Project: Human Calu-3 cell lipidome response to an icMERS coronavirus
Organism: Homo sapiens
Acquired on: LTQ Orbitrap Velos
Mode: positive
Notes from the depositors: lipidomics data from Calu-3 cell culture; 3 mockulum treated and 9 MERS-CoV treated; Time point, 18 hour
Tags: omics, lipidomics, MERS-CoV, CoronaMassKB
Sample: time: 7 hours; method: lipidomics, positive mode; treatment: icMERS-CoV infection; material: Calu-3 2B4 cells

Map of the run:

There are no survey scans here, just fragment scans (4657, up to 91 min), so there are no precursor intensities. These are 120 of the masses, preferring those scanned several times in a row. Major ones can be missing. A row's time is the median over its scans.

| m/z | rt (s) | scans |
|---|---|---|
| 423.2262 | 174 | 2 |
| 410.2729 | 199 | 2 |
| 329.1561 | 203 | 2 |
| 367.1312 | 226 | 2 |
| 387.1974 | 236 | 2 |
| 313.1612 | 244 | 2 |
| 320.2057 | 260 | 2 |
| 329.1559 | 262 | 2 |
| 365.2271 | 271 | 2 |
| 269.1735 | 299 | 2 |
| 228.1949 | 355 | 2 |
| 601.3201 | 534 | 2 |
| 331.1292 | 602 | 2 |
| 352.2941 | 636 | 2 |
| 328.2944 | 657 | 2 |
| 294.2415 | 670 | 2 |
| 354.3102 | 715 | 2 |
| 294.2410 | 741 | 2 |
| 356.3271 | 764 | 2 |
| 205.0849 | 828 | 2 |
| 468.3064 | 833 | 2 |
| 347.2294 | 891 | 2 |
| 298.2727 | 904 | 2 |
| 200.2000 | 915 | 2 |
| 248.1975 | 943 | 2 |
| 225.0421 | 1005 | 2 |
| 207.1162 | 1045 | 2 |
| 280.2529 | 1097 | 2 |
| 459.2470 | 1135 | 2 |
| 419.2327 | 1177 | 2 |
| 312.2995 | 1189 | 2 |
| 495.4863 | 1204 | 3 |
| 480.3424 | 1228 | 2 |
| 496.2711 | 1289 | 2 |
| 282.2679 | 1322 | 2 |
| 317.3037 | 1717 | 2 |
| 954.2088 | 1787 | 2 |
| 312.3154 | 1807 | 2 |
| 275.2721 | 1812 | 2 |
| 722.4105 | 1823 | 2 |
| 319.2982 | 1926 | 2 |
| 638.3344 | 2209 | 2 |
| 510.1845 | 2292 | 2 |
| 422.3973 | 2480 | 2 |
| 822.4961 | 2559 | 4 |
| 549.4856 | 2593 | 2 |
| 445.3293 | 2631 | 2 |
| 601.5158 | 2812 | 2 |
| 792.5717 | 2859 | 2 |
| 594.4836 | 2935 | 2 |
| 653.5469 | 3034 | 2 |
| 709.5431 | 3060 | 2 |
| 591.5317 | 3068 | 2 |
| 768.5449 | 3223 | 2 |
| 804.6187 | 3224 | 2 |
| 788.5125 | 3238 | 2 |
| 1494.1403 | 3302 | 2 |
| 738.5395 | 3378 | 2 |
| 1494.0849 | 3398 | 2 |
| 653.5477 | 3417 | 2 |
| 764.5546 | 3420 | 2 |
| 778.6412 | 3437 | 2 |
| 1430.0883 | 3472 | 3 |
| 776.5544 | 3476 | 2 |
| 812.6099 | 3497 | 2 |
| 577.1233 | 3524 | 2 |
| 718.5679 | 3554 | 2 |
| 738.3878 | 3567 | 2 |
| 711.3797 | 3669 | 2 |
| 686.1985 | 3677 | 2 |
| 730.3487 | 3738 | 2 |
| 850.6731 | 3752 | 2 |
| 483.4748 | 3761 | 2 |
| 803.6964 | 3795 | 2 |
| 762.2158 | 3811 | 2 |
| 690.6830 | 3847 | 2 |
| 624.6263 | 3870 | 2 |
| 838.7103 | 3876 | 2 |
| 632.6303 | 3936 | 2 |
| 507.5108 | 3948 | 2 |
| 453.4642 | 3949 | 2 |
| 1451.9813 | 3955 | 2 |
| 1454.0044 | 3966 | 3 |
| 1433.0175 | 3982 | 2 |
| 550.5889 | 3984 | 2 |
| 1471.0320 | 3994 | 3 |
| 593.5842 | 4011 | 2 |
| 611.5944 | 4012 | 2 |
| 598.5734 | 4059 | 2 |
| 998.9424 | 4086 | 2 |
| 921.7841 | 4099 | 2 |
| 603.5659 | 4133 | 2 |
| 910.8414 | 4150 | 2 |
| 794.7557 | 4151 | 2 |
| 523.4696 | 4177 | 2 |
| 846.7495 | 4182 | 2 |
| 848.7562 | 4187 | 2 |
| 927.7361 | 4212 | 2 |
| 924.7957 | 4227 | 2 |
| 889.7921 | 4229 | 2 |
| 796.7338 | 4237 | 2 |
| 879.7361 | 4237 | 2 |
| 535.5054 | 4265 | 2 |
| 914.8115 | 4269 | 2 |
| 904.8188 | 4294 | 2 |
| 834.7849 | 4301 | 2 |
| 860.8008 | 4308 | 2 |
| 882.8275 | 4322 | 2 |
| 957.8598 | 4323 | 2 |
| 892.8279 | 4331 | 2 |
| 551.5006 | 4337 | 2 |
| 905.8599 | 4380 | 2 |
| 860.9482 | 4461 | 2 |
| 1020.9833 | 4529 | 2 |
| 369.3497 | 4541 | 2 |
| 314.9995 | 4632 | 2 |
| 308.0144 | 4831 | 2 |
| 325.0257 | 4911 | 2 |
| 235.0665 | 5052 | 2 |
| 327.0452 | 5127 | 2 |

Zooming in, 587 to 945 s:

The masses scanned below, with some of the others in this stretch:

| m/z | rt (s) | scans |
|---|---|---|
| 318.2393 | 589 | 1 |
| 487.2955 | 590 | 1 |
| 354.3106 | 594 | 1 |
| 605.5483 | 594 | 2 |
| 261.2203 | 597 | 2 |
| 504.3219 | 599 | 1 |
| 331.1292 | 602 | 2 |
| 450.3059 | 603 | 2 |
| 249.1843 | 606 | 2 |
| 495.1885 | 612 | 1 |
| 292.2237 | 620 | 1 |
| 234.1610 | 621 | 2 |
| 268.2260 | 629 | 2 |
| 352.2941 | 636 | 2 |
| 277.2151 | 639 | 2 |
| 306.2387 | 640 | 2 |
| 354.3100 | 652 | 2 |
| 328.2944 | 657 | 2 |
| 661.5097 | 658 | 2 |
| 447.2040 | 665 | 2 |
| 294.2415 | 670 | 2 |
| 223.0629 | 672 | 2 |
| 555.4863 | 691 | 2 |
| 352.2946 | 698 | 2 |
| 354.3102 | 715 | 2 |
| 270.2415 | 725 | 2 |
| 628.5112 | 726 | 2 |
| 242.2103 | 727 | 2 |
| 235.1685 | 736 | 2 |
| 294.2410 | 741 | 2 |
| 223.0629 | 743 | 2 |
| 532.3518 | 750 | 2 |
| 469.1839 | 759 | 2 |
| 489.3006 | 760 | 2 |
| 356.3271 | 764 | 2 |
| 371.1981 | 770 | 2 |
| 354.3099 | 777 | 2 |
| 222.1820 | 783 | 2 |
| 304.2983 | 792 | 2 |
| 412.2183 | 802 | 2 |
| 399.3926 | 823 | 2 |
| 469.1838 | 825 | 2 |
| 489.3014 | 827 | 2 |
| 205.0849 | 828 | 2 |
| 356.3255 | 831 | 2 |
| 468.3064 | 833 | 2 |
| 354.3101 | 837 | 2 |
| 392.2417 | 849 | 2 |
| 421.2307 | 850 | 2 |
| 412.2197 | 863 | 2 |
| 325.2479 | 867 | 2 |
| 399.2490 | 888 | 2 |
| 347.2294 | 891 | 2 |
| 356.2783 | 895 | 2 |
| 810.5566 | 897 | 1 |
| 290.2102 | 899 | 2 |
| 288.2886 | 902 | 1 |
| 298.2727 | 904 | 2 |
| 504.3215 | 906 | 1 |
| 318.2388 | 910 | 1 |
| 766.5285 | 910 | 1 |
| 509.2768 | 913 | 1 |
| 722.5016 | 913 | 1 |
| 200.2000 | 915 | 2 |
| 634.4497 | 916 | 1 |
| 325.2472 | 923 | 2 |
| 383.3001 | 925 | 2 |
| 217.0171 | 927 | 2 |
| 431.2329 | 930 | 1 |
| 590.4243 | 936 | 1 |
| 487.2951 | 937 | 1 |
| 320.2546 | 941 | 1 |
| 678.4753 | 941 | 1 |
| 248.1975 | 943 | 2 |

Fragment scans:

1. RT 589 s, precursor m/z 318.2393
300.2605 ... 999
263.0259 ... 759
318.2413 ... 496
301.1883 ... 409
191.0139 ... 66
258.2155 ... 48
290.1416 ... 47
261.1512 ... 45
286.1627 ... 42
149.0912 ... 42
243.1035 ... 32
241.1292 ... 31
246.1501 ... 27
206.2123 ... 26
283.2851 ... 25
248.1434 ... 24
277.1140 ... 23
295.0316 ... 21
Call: Ion formula probably C18H33NNaO2+. This ion alone may not settle the call. Some main peaks are unassigned, so the spectrum may be mixed.

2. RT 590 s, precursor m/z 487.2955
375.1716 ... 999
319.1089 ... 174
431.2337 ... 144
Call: [M+H]+ of C29H43O4P; best candidate, uncertain: CC(C)(C)c1cc2c(c(C(C)(C)C)c1)OP(=O)(O)Oc1c(cc(C(C)(C)C)cc1C(C)(C)C)C2. Class: Organic phosphoric acids and derivatives.
Peak assignments: 319.1089 = C17H20O4P+; 375.1716 = C21H28O4P+; 431.2337 = C25H36O4P+ loss of C4H8
Ranked candidates for C29H43O4P [M+H]+: CC(C)(C)c1cc2c(c(C(C)(C)C)c1)OP(=O)(O)Oc1c(cc(C(C)(C)C)cc1C(C)(C)C)C2, p=0.53; CC(C)(C)c1ccc2c(C(C)(C)C)c1Cc1c(C(C)(C)C)ccc(c1C(C)(C)C)OP(=O)(O)O2, p=0.04; COP1(=O)Oc2c(cc(C(C)(C)C)cc2C(C)(C)C)-c2cc(C(C)(C)C)cc(C(C)(C)C)c2O1, p=0.04; CC(C)(C)c1cc2c(c(C(C)(C)C)c1)Cc1c(cc(C(C)(C)C)cc1C(C)(C)C)OP(=O)(O)O2, p=0.04; other, p=0.35

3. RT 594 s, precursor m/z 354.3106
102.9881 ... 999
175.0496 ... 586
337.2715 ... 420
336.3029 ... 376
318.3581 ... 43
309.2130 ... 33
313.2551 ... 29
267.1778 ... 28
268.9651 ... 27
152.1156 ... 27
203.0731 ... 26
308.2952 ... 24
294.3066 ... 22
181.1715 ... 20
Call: Likely siloxane background ion. A better scan would help confirm this.

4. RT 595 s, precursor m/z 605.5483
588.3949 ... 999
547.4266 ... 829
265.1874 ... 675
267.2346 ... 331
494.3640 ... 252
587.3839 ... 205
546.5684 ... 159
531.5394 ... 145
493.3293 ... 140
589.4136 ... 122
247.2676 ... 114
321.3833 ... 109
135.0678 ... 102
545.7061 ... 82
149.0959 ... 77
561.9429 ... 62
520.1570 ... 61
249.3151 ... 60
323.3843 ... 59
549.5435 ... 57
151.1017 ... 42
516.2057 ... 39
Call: Ion formula C39H73O4+; adduct and structure open. A better scan would help confirm this. Some main peaks are unassigned, so the spectrum may be mixed.

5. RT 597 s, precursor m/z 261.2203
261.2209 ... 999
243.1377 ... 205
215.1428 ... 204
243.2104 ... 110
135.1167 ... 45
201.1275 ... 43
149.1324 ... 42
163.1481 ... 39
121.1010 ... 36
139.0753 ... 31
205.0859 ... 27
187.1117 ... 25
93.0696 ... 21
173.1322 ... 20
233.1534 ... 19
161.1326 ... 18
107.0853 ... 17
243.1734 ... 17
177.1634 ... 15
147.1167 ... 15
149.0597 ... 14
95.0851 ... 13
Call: Ion formula C18H29O+; adduct and structure open.

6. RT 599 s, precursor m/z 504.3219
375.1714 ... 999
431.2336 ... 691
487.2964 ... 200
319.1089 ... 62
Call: Ion formula probably C29H47NO4P+.
Peak assignments: 319.1089 = C17H20O4P+; 375.1714 = C21H28O4P+; 431.2336 = C25H36O4P+ loss of C4H11N; 487.2964 = C29H44O4P+ loss of NH3
Ranked candidates for C29H43O4P [M+NH4]+: CC(C)(C)c1cc2c(c(C(C)(C)C)c1)OP(=O)(O)Oc1c(cc(C(C)(C)C)cc1C(C)(C)C)C2, p=0.47; other, p=0.53

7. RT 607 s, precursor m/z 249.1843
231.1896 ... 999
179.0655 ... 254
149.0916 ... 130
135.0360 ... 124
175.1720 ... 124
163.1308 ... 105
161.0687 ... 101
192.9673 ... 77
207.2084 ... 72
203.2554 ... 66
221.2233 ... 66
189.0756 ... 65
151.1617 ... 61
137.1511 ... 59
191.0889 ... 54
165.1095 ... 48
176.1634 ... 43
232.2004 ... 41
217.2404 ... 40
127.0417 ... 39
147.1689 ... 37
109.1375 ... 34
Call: Ion formula C16H25O2+; adduct and structure open. A better scan would help confirm this. Some main peaks are unassigned, so the spectrum may be mixed.

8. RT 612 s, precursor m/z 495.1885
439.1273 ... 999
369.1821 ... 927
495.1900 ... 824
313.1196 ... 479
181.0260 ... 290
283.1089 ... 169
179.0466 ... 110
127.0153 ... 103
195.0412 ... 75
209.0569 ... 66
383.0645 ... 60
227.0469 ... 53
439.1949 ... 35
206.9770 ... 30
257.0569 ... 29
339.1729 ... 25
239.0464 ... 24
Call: Tentative formulas, best first: C21H37O9P2+, score 0.83. The first would be C21H36O9P2 as [M+H]+. Assuming C21H37O9P2+: assigned ions: 439.1273 C17H29O9P2+, 383.0645 C13H21O9P2+, 369.1821 C19H30O5P+, 313.1196 C15H22O5P+, 283.1089 C14H20O4P+, 227.0469 C10H12O4P+, 209.0569 C7H14O5P+, 195.0412 C6H12O5P+, 181.0260 C5H10O5P+, 179.0466 C6H12O4P+, 127.0153 C2H8O4P+. Precursor loses C4H8 to 439.1273.

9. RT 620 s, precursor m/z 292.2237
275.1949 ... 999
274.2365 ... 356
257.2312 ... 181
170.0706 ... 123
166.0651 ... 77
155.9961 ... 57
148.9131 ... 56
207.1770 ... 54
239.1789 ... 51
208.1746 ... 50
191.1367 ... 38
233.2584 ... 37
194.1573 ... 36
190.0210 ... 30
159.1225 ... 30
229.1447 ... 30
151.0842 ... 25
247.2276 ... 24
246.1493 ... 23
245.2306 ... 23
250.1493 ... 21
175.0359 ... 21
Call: Ion formula C16H31NNaO2+; adduct and structure open. This ion alone may not settle the call.

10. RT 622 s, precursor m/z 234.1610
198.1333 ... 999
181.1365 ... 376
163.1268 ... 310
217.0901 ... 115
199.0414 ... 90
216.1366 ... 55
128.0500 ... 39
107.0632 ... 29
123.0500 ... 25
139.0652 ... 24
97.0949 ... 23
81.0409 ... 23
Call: Ion formula probably C12H25ClNO+. A better scan would help confirm this. Some main peaks are unassigned, so the spectrum may be mixed.

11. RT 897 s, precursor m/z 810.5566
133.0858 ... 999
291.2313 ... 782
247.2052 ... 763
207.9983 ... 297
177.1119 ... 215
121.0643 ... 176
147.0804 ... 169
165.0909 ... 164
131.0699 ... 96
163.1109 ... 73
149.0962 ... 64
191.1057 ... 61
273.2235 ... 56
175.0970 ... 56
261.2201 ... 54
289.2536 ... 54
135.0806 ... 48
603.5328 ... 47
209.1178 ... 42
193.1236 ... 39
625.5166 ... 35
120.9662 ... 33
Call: [M+NH4]+ of C41H76O14; a weak lead is CCCCCCCCCc1ccc(OCCOCCOCCOCCOCCOCCOCCOCCOCCOCCOCCOCCOCCO)cc1 or something close to it. Class: Phenol ethers.
Peak assignments: 121.0643 = C8H9O+; 131.0699 = C6H11O3+; 133.0858 = C6H13O3+; 135.0806 = C9H11O+; 147.0804 = C10H11O+; 149.0962 = C10H13O+; 163.1109 = C11H15O+; 165.0909 = C10H13O2+; 175.0970 = C8H15O4+; 177.1119 = C8H17O4+; 191.1057 = C12H15O2+; 209.1178 = C12H17O3+; 247.2052 = C17H27O+; 261.2201 = C18H29O+; 291.2313 = C19H31O2+; 603.5328 = C39H71O4+
Ranked candidates for C41H76O14 [M+NH4]+: CCCCCCCCCc1ccc(OCCOCCOCCOCCOCCOCCOCCOCCOCCOCCOCCOCCOCCO)cc1, p=0.38; CCC(C)CCC(CC)c1ccc(OCCOCCOCCOCCOCCOCCOCCOCCOCCOCCOCCOCCOCCO)cc1, p=0.06; CCCCCCC(C)(C)c1ccc(OCCOCCOCCOCCOCCOCCOCCOCCOCCOCCOCCOCCOCCO)cc1, p=0.05; CCCCCC(C)(CC)c1ccc(OCCOCCOCCOCCOCCOCCOCCOCCOCCOCCOCCOCCOCCO)cc1, p=0.04; other, p=0.47

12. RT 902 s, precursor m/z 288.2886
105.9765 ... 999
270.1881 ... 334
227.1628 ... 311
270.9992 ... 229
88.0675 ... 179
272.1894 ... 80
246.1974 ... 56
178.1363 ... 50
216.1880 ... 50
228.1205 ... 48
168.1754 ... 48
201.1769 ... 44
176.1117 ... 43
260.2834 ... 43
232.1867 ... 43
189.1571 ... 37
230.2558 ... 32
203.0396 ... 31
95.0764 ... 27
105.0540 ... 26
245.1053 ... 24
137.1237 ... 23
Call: Ion formula probably C17H38NO2+. Some main peaks are unassigned, so the spectrum may be mixed.

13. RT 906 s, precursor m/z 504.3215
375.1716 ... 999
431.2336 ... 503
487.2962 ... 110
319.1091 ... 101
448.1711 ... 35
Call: Ion formula probably C29H47NO4P+.
Peak assignments: 319.1091 = C17H20O4P+; 375.1716 = C21H28O4P+; 431.2336 = C25H36O4P+ loss of C4H11N; 487.2962 = C29H44O4P+ loss of NH3
Ranked candidates for C29H43O4P [M+NH4]+: CC(C)(C)c1cc2c(c(C(C)(C)C)c1)OP(=O)(O)Oc1c(cc(C(C)(C)C)cc1C(C)(C)C)C2, p=0.47; other, p=0.53

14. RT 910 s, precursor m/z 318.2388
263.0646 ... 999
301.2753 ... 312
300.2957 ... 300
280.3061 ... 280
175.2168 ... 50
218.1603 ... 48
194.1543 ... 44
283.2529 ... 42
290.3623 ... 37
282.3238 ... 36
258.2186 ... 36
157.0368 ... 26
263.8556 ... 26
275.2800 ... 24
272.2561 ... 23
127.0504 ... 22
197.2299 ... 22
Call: Ion formula C18H33NNaO2+; adduct and structure open. This ion alone may not settle the call. Some main peaks are unassigned, so the spectrum may be mixed.

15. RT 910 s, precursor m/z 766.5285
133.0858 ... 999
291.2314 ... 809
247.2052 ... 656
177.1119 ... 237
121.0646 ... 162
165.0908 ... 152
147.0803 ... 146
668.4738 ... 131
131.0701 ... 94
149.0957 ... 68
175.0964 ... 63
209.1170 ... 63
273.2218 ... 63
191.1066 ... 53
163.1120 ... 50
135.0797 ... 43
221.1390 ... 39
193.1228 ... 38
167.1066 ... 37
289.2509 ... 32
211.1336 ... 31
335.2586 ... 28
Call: [M+NH4]+ of C39H72O13; a weak lead is CCCCCCCCCc1ccc(OCCOCCOCCOCCOCCOCCOCCOCCOCCOCCOCCOCCO)cc1 or something close to it. Class: Phenol ethers.
Peak assignments: 121.0646 = C8H9O+; 131.0701 = C6H11O3+; 133.0858 = C6H13O3+; 135.0797 = C9H11O+; 147.0803 = C10H11O+; 149.0957 = C10H13O+; 163.1120 = C11H15O+; 165.0908 = C10H13O2+; 175.0964 = C8H15O4+; 177.1119 = C8H17O4+; 191.1066 = C12H15O2+; 209.1170 = C12H17O3+; 247.2052 = C17H27O+; 273.2218 = C19H29O+; 291.2314 = C19H31O2+; 668.4738 = C37H66NO9+
Ranked candidates for C39H72O13 [M+NH4]+: CCCCCCCCCc1ccc(OCCOCCOCCOCCOCCOCCOCCOCCOCCOCCOCCOCCO)cc1, p=0.36; CCC(C)CCC(CC)c1ccc(OCCOCCOCCOCCOCCOCCOCCOCCOCCOCCOCCOCCO)cc1, p=0.04; CCCCCCC(C)(C)c1ccc(OCCOCCOCCOCCOCCOCCOCCOCCOCCOCCOCCOCCO)cc1, p=0.03; other, p=0.57

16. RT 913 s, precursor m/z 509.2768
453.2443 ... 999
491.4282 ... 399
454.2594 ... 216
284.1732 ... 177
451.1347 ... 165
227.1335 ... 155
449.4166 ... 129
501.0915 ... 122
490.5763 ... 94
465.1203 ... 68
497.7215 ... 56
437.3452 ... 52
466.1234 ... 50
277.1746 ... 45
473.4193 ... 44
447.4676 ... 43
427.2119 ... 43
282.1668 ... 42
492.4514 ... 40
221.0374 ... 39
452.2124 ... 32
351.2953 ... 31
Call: Ion formula C29H43NaO4P+; adduct and structure open. This ion alone may not settle the call.

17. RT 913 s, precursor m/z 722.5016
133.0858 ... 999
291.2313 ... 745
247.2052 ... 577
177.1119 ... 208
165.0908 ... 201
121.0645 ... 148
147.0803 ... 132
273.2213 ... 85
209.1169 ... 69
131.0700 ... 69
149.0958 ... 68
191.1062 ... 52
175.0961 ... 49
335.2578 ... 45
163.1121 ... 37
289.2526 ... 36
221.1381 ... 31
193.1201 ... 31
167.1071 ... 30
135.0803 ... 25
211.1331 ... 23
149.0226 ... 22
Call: [M+NH4]+ of C37H68O12; a weak lead is CCCCCCCCCc1ccc(OCCOCCOCCOCCOCCOCCOCCOCCOCCOCCOCCO)cc1 or something close to it. Class: Phenol ethers.
Peak assignments: 121.0645 = C8H9O+; 131.0700 = C6H11O3+; 133.0858 = C6H13O3+; 147.0803 = C10H11O+; 149.0958 = C10H13O+; 165.0908 = C10H13O2+; 175.0961 = C8H15O4+; 177.1119 = C8H17O4+; 191.1062 = C12H15O2+; 209.1169 = C12H17O3+; 247.2052 = C17H27O+; 273.2213 = C19H29O+; 291.2313 = C19H31O2+; 335.2578 = C21H35O3+
Ranked candidates for C37H68O12 [M+NH4]+: CCCCCCCCCc1ccc(OCCOCCOCCOCCOCCOCCOCCOCCOCCOCCOCCO)cc1, p=0.39; CCCCCCC(C)(C)c1ccc(OCCOCCOCCOCCOCCOCCOCCOCCOCCOCCOCCO)cc1, p=0.05; CCC(C)CCC(CC)c1ccc(OCCOCCOCCOCCOCCOCCOCCOCCOCCOCCOCCO)cc1, p=0.05; CCCCCC(C)(CC)c1ccc(OCCOCCOCCOCCOCCOCCOCCOCCOCCOCCOCCO)cc1, p=0.04; other, p=0.47

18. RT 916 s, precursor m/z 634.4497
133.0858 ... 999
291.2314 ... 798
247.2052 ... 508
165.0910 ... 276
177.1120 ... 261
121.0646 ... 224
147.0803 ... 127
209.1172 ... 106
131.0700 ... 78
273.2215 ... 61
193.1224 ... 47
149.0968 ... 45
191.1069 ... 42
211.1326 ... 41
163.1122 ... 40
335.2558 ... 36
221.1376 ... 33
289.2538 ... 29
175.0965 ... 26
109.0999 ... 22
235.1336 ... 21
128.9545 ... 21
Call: [M+NH4]+ of C33H60O10; best candidate, uncertain: Nonoxynol-9, CCCCCCCCCc1ccc(OCCOCCOCCOCCOCCOCCOCCOCCOCCO)cc1. Class: Phenol ethers.
Peak assignments: 121.0646 = C8H9O+; 131.0700 = C6H11O3+; 133.0858 = C6H13O3+; 147.0803 = C10H11O+; 149.0968 = C10H13O+; 165.0910 = C10H13O2+; 177.1120 = C8H17O4+; 191.1069 = C12H15O2+; 193.1224 = C12H17O2+; 209.1172 = C12H17O3+; 211.1326 = C12H19O3+; 247.2052 = C17H27O+; 273.2215 = C19H29O+; 291.2314 = C19H31O2+
Ranked candidates for C33H60O10 [M+NH4]+: Nonoxynol-9, CCCCCCCCCc1ccc(OCCOCCOCCOCCOCCOCCOCCOCCOCCO)cc1, p=0.52; CCC(C)CCC(CC)c1ccc(OCCOCCOCCOCCOCCOCCOCCOCCOCCO)cc1, p=0.07; CCC(C)CC(C)(CC)c1ccc(OCCOCCOCCOCCOCCOCCOCCOCCOCCO)cc1, p=0.06; CCCCCCC(C)(C)c1ccc(OCCOCCOCCOCCOCCOCCOCCOCCOCCO)cc1, p=0.05; other, p=0.30

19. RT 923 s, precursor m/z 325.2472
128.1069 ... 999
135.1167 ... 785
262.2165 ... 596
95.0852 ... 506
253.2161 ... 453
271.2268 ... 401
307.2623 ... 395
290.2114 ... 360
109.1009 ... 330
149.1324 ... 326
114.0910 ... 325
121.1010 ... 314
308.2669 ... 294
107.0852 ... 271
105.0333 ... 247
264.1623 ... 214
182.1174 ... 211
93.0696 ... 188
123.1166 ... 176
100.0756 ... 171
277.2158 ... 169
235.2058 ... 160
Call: Ion formula probably C18H33N2O3+. A better scan would help confirm this.
Peak assignments: 93.0696 = C7H9+; 95.0852 = C7H11+; 100.0756 = C5H10NO+; 105.0333 = C7H5O+; 107.0852 = C8H11+; 109.1009 = C8H13+; 114.0910 = C6H12NO+; 121.1010 = C9H13+; 123.1166 = C9H15+; 128.1069 = C7H14NO+; 135.1167 = C10H15+; 149.1324 = C11H17+; 182.1174 = C10H16NO2+; 235.2058 = C16H27O+ loss of C2H6N2O2; 253.2161 = C16H29O2+ loss of C2H4N2O; 262.2165 = C17H28NO+ loss of CH5NO2; 271.2268 = C16H31O3+ loss of C2H2N2; 290.2114 = C18H28NO2+ loss of H2O + NH3

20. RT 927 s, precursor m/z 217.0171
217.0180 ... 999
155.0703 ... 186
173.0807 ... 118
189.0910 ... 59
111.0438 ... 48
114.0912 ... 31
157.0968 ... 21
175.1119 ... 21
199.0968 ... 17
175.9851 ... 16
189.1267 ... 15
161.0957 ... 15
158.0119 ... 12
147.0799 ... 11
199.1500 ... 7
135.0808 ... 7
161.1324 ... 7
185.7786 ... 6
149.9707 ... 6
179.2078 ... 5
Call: Fragments with one fitting formula: 111.0438 C6H7O2+.

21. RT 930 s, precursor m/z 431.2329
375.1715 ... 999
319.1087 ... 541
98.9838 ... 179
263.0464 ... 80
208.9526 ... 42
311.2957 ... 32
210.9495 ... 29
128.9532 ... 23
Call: Tentative formulas, best first: C25H36O4P+, score 0.33. Precursor loses C4H8 to 375.1715.

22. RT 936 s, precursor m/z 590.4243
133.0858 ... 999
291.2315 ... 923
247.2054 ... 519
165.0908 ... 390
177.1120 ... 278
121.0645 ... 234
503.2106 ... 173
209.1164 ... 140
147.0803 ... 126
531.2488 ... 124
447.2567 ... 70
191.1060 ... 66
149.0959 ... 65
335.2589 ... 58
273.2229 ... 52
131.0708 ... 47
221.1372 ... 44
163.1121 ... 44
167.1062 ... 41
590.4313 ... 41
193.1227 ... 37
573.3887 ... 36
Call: [M+NH4]+ of C31H56O9; a weak lead is CCCCCCCCCc1ccc(OCCOCCOCCOCCOCCOCCOCCOCCO)cc1 or something close to it. Class: Phenol ethers.
Peak assignments: 121.0645 = C8H9O+; 131.0708 = C6H11O3+; 147.0803 = C10H11O+; 149.0959 = C10H13O+; 163.1121 = C11H15O+; 165.0908 = C10H13O2+; 167.1062 = C10H15O2+; 191.1060 = C12H15O2+; 209.1164 = C12H17O3+; 247.2054 = C17H27O+; 291.2315 = C19H31O2+; 447.2567 = C22H39O9+; 590.4313 = precursor
Ranked candidates for C31H56O9 [M+NH4]+: CCCCCCCCCc1ccc(OCCOCCOCCOCCOCCOCCOCCOCCO)cc1, p=0.40; CCCCCCC(C)(C)c1ccc(OCCOCCOCCOCCOCCOCCOCCOCCO)cc1, p=0.08; CCCCC(CCCC)c1ccc(OCCOCCOCCOCCOCCOCCOCCOCCO)cc1, p=0.04; CCC(C)CCC(CC)c1ccc(OCCOCCOCCOCCOCCOCCOCCOCCO)cc1, p=0.04; other, p=0.44

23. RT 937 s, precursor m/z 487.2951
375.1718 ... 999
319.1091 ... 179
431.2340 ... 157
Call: [M+H]+ of C29H43O4P; best candidate, uncertain: CC(C)(C)c1cc2c(c(C(C)(C)C)c1)OP(=O)(O)Oc1c(cc(C(C)(C)C)cc1C(C)(C)C)C2. Class: Organic phosphoric acids and derivatives.
Peak assignments: 319.1091 = C17H20O4P+; 375.1718 = C21H28O4P+; 431.2340 = C25H36O4P+ loss of C4H8
Ranked candidates for C29H43O4P [M+H]+: CC(C)(C)c1cc2c(c(C(C)(C)C)c1)OP(=O)(O)Oc1c(cc(C(C)(C)C)cc1C(C)(C)C)C2, p=0.54; CC(C)(C)c1ccc2c(C(C)(C)C)c1Cc1c(C(C)(C)C)ccc(c1C(C)(C)C)OP(=O)(O)O2, p=0.04; COP1(=O)Oc2c(cc(C(C)(C)C)cc2C(C)(C)C)-c2cc(C(C)(C)C)cc(C(C)(C)C)c2O1, p=0.04; CC(C)(C)c1cc2c(c(C(C)(C)C)c1)Cc1c(cc(C(C)(C)C)cc1C(C)(C)C)OP(=O)(O)O2, p=0.04; other, p=0.34

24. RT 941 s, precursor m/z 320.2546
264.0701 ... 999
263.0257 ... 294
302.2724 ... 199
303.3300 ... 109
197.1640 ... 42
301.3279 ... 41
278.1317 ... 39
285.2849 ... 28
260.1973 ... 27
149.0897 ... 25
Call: Ion formula probably C18H35NNaO2+. This ion alone may not settle the call.

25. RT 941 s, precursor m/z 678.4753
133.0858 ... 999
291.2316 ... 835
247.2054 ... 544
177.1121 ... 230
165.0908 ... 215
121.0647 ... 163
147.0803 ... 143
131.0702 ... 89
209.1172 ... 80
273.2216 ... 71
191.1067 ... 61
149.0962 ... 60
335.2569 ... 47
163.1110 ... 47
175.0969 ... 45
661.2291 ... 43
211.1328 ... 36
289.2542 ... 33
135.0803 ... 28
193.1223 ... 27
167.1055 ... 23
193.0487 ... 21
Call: [M+NH4]+ of C35H64O11; a weak lead is CCCCCCCCCc1ccc(OCCOCCOCCOCCOCCOCCOCCOCCOCCOCCO)cc1 or something close to it. Class: Phenol ethers.
Peak assignments: 121.0647 = C8H9O+; 131.0702 = C6H11O3+; 133.0858 = C6H13O3+; 147.0803 = C10H11O+; 149.0962 = C10H13O+; 163.1110 = C11H15O+; 165.0908 = C10H13O2+; 175.0969 = C8H15O4+; 177.1121 = C8H17O4+; 191.1067 = C12H15O2+; 209.1172 = C12H17O3+; 247.2054 = C17H27O+; 273.2216 = C19H29O+; 291.2316 = C19H31O2+; 335.2569 = C21H35O3+
Ranked candidates for C35H64O11 [M+NH4]+: CCCCCCCCCc1ccc(OCCOCCOCCOCCOCCOCCOCCOCCOCCOCCO)cc1, p=0.34; CC(C)CC(C)CC(C)c1ccc(OCCOCCOCCOCCOCCOCCOCCOCCOCCOCCO)cc1, p=0.06; CCC(C)CCC(CC)c1ccc(OCCOCCOCCOCCOCCOCCOCCOCCOCCOCCO)cc1, p=0.06; CCCCCCC(C)(C)c1ccc(OCCOCCOCCOCCOCCOCCOCCOCCOCCOCCO)cc1, p=0.04; CC(C)CCCCCCc1ccc(OCCOCCOCCOCCOCCOCCOCCOCCOCCOCCO)cc1, p=0.03; other, p=0.47

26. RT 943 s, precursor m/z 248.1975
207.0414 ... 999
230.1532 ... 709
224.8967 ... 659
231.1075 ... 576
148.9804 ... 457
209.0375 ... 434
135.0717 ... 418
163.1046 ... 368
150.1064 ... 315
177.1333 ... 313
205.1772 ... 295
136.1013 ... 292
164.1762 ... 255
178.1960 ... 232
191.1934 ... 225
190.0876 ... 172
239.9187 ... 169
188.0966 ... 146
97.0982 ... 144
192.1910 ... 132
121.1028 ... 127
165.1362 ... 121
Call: Ion formula probably C14H27NNaO+. This ion alone may not settle the call. Some main peaks are unassigned, so the spectrum may be mixed.

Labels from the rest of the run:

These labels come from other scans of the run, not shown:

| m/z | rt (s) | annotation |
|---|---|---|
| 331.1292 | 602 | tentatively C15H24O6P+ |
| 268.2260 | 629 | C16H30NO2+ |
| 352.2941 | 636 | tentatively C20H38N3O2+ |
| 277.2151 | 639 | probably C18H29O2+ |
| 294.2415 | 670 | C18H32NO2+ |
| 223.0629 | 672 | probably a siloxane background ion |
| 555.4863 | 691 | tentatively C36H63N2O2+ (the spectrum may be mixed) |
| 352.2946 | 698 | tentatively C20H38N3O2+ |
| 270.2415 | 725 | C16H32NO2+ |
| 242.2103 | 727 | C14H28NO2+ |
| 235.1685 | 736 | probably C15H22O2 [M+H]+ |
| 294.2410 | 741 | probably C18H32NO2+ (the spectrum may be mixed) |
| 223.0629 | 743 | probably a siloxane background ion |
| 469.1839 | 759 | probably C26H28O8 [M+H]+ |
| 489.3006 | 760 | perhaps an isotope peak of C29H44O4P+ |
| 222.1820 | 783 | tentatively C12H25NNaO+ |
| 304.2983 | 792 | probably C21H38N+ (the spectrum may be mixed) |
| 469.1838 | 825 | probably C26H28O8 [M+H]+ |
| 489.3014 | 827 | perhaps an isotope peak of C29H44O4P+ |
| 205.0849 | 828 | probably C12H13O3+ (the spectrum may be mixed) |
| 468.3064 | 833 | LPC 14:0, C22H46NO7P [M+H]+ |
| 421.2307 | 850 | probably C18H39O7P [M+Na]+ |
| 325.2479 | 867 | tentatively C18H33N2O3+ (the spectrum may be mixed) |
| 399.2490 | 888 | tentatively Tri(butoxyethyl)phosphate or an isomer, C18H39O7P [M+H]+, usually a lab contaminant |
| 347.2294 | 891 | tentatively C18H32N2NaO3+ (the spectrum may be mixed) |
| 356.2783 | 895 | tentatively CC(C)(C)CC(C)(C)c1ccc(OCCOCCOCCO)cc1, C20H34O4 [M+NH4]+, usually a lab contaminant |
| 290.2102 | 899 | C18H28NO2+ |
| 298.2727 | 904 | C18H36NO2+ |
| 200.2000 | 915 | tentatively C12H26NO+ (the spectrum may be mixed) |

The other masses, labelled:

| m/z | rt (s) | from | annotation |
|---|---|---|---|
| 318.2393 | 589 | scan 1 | tentatively C18H33NNaO2+ (the spectrum may be mixed) |
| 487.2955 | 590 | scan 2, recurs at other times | tentatively CC(C)(C)c1cc2c(c(C(C)(C)C)c1)OP(=O)(O)Oc1c(cc(C(C)(C)C)cc1C(C)(C)C)C2, C29H43O4P [M+H]+, usually a lab contaminant (perhaps background, or a peak's tail) |
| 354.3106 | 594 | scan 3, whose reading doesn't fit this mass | unknown |
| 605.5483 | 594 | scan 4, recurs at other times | probably C39H73O4+ (the spectrum may be mixed) (perhaps background, or a peak's tail) |
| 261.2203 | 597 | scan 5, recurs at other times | probably C18H29O+ (perhaps background, or a peak's tail) |
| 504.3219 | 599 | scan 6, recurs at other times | tentatively C29H47NO4P+ (perhaps background, or a peak's tail) |
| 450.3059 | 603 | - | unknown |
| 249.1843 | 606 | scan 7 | probably C16H25O2+ (the spectrum may be mixed) |
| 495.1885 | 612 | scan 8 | unknown |
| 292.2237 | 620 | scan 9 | probably C16H31NNaO2+ |
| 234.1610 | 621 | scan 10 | tentatively C12H25ClNO+ (the spectrum may be mixed) |
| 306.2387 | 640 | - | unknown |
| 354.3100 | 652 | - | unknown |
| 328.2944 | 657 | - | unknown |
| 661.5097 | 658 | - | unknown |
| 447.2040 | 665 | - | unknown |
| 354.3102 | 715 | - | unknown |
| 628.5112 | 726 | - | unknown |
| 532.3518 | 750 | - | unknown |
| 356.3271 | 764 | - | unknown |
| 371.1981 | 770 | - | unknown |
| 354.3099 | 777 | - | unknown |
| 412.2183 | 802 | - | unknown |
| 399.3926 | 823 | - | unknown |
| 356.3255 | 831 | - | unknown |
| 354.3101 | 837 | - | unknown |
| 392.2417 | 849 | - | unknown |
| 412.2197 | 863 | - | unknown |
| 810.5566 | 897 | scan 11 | tentatively CCCCCCCCCc1ccc(OCCOCCOCCOCCOCCOCCOCCOCCOCCOCCOCCOCCOCCO)cc1 or an isomer, C41H76O14 [M+NH4]+, usually a lab contaminant |
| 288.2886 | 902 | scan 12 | tentatively C17H38NO2+ (the spectrum may be mixed) |
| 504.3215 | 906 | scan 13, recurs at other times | tentatively C29H47NO4P+ (perhaps background, or a peak's tail) |
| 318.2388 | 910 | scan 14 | probably C18H33NNaO2+ (the spectrum may be mixed) |
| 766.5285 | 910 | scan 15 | tentatively CCCCCCCCCc1ccc(OCCOCCOCCOCCOCCOCCOCCOCCOCCOCCOCCOCCO)cc1 or an isomer, C39H72O13 [M+NH4]+, usually a lab contaminant |
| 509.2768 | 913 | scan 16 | probably C29H43NaO4P+ |
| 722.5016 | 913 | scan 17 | tentatively CCCCCCCCCc1ccc(OCCOCCOCCOCCOCCOCCOCCOCCOCCOCCOCCO)cc1 or an isomer, C37H68O12 [M+NH4]+, usually a lab contaminant |
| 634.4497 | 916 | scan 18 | tentatively Nonoxynol-9, C33H60O10 [M+NH4]+, usually a lab contaminant |
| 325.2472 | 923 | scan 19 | tentatively C18H33N2O3+ |
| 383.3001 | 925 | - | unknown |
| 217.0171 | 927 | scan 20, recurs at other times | unknown (perhaps background, or a peak's tail) |
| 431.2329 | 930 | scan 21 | unknown |
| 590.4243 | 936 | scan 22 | tentatively CCCCCCCCCc1ccc(OCCOCCOCCOCCOCCOCCOCCOCCO)cc1 or an isomer, C31H56O9 [M+NH4]+, usually a lab contaminant |
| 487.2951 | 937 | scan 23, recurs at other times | tentatively CC(C)(C)c1cc2c(c(C(C)(C)C)c1)OP(=O)(O)Oc1c(cc(C(C)(C)C)cc1C(C)(C)C)C2, C29H43O4P [M+H]+, usually a lab contaminant (perhaps background, or a peak's tail) |
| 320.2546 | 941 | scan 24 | tentatively C18H35NNaO2+ |
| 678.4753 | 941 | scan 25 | tentatively CCCCCCCCCc1ccc(OCCOCCOCCOCCOCCOCCOCCOCCOCCOCCO)cc1 or an isomer, C35H64O11 [M+NH4]+, usually a lab contaminant |
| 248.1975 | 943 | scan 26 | tentatively C14H27NNaO+ (the spectrum may be mixed) |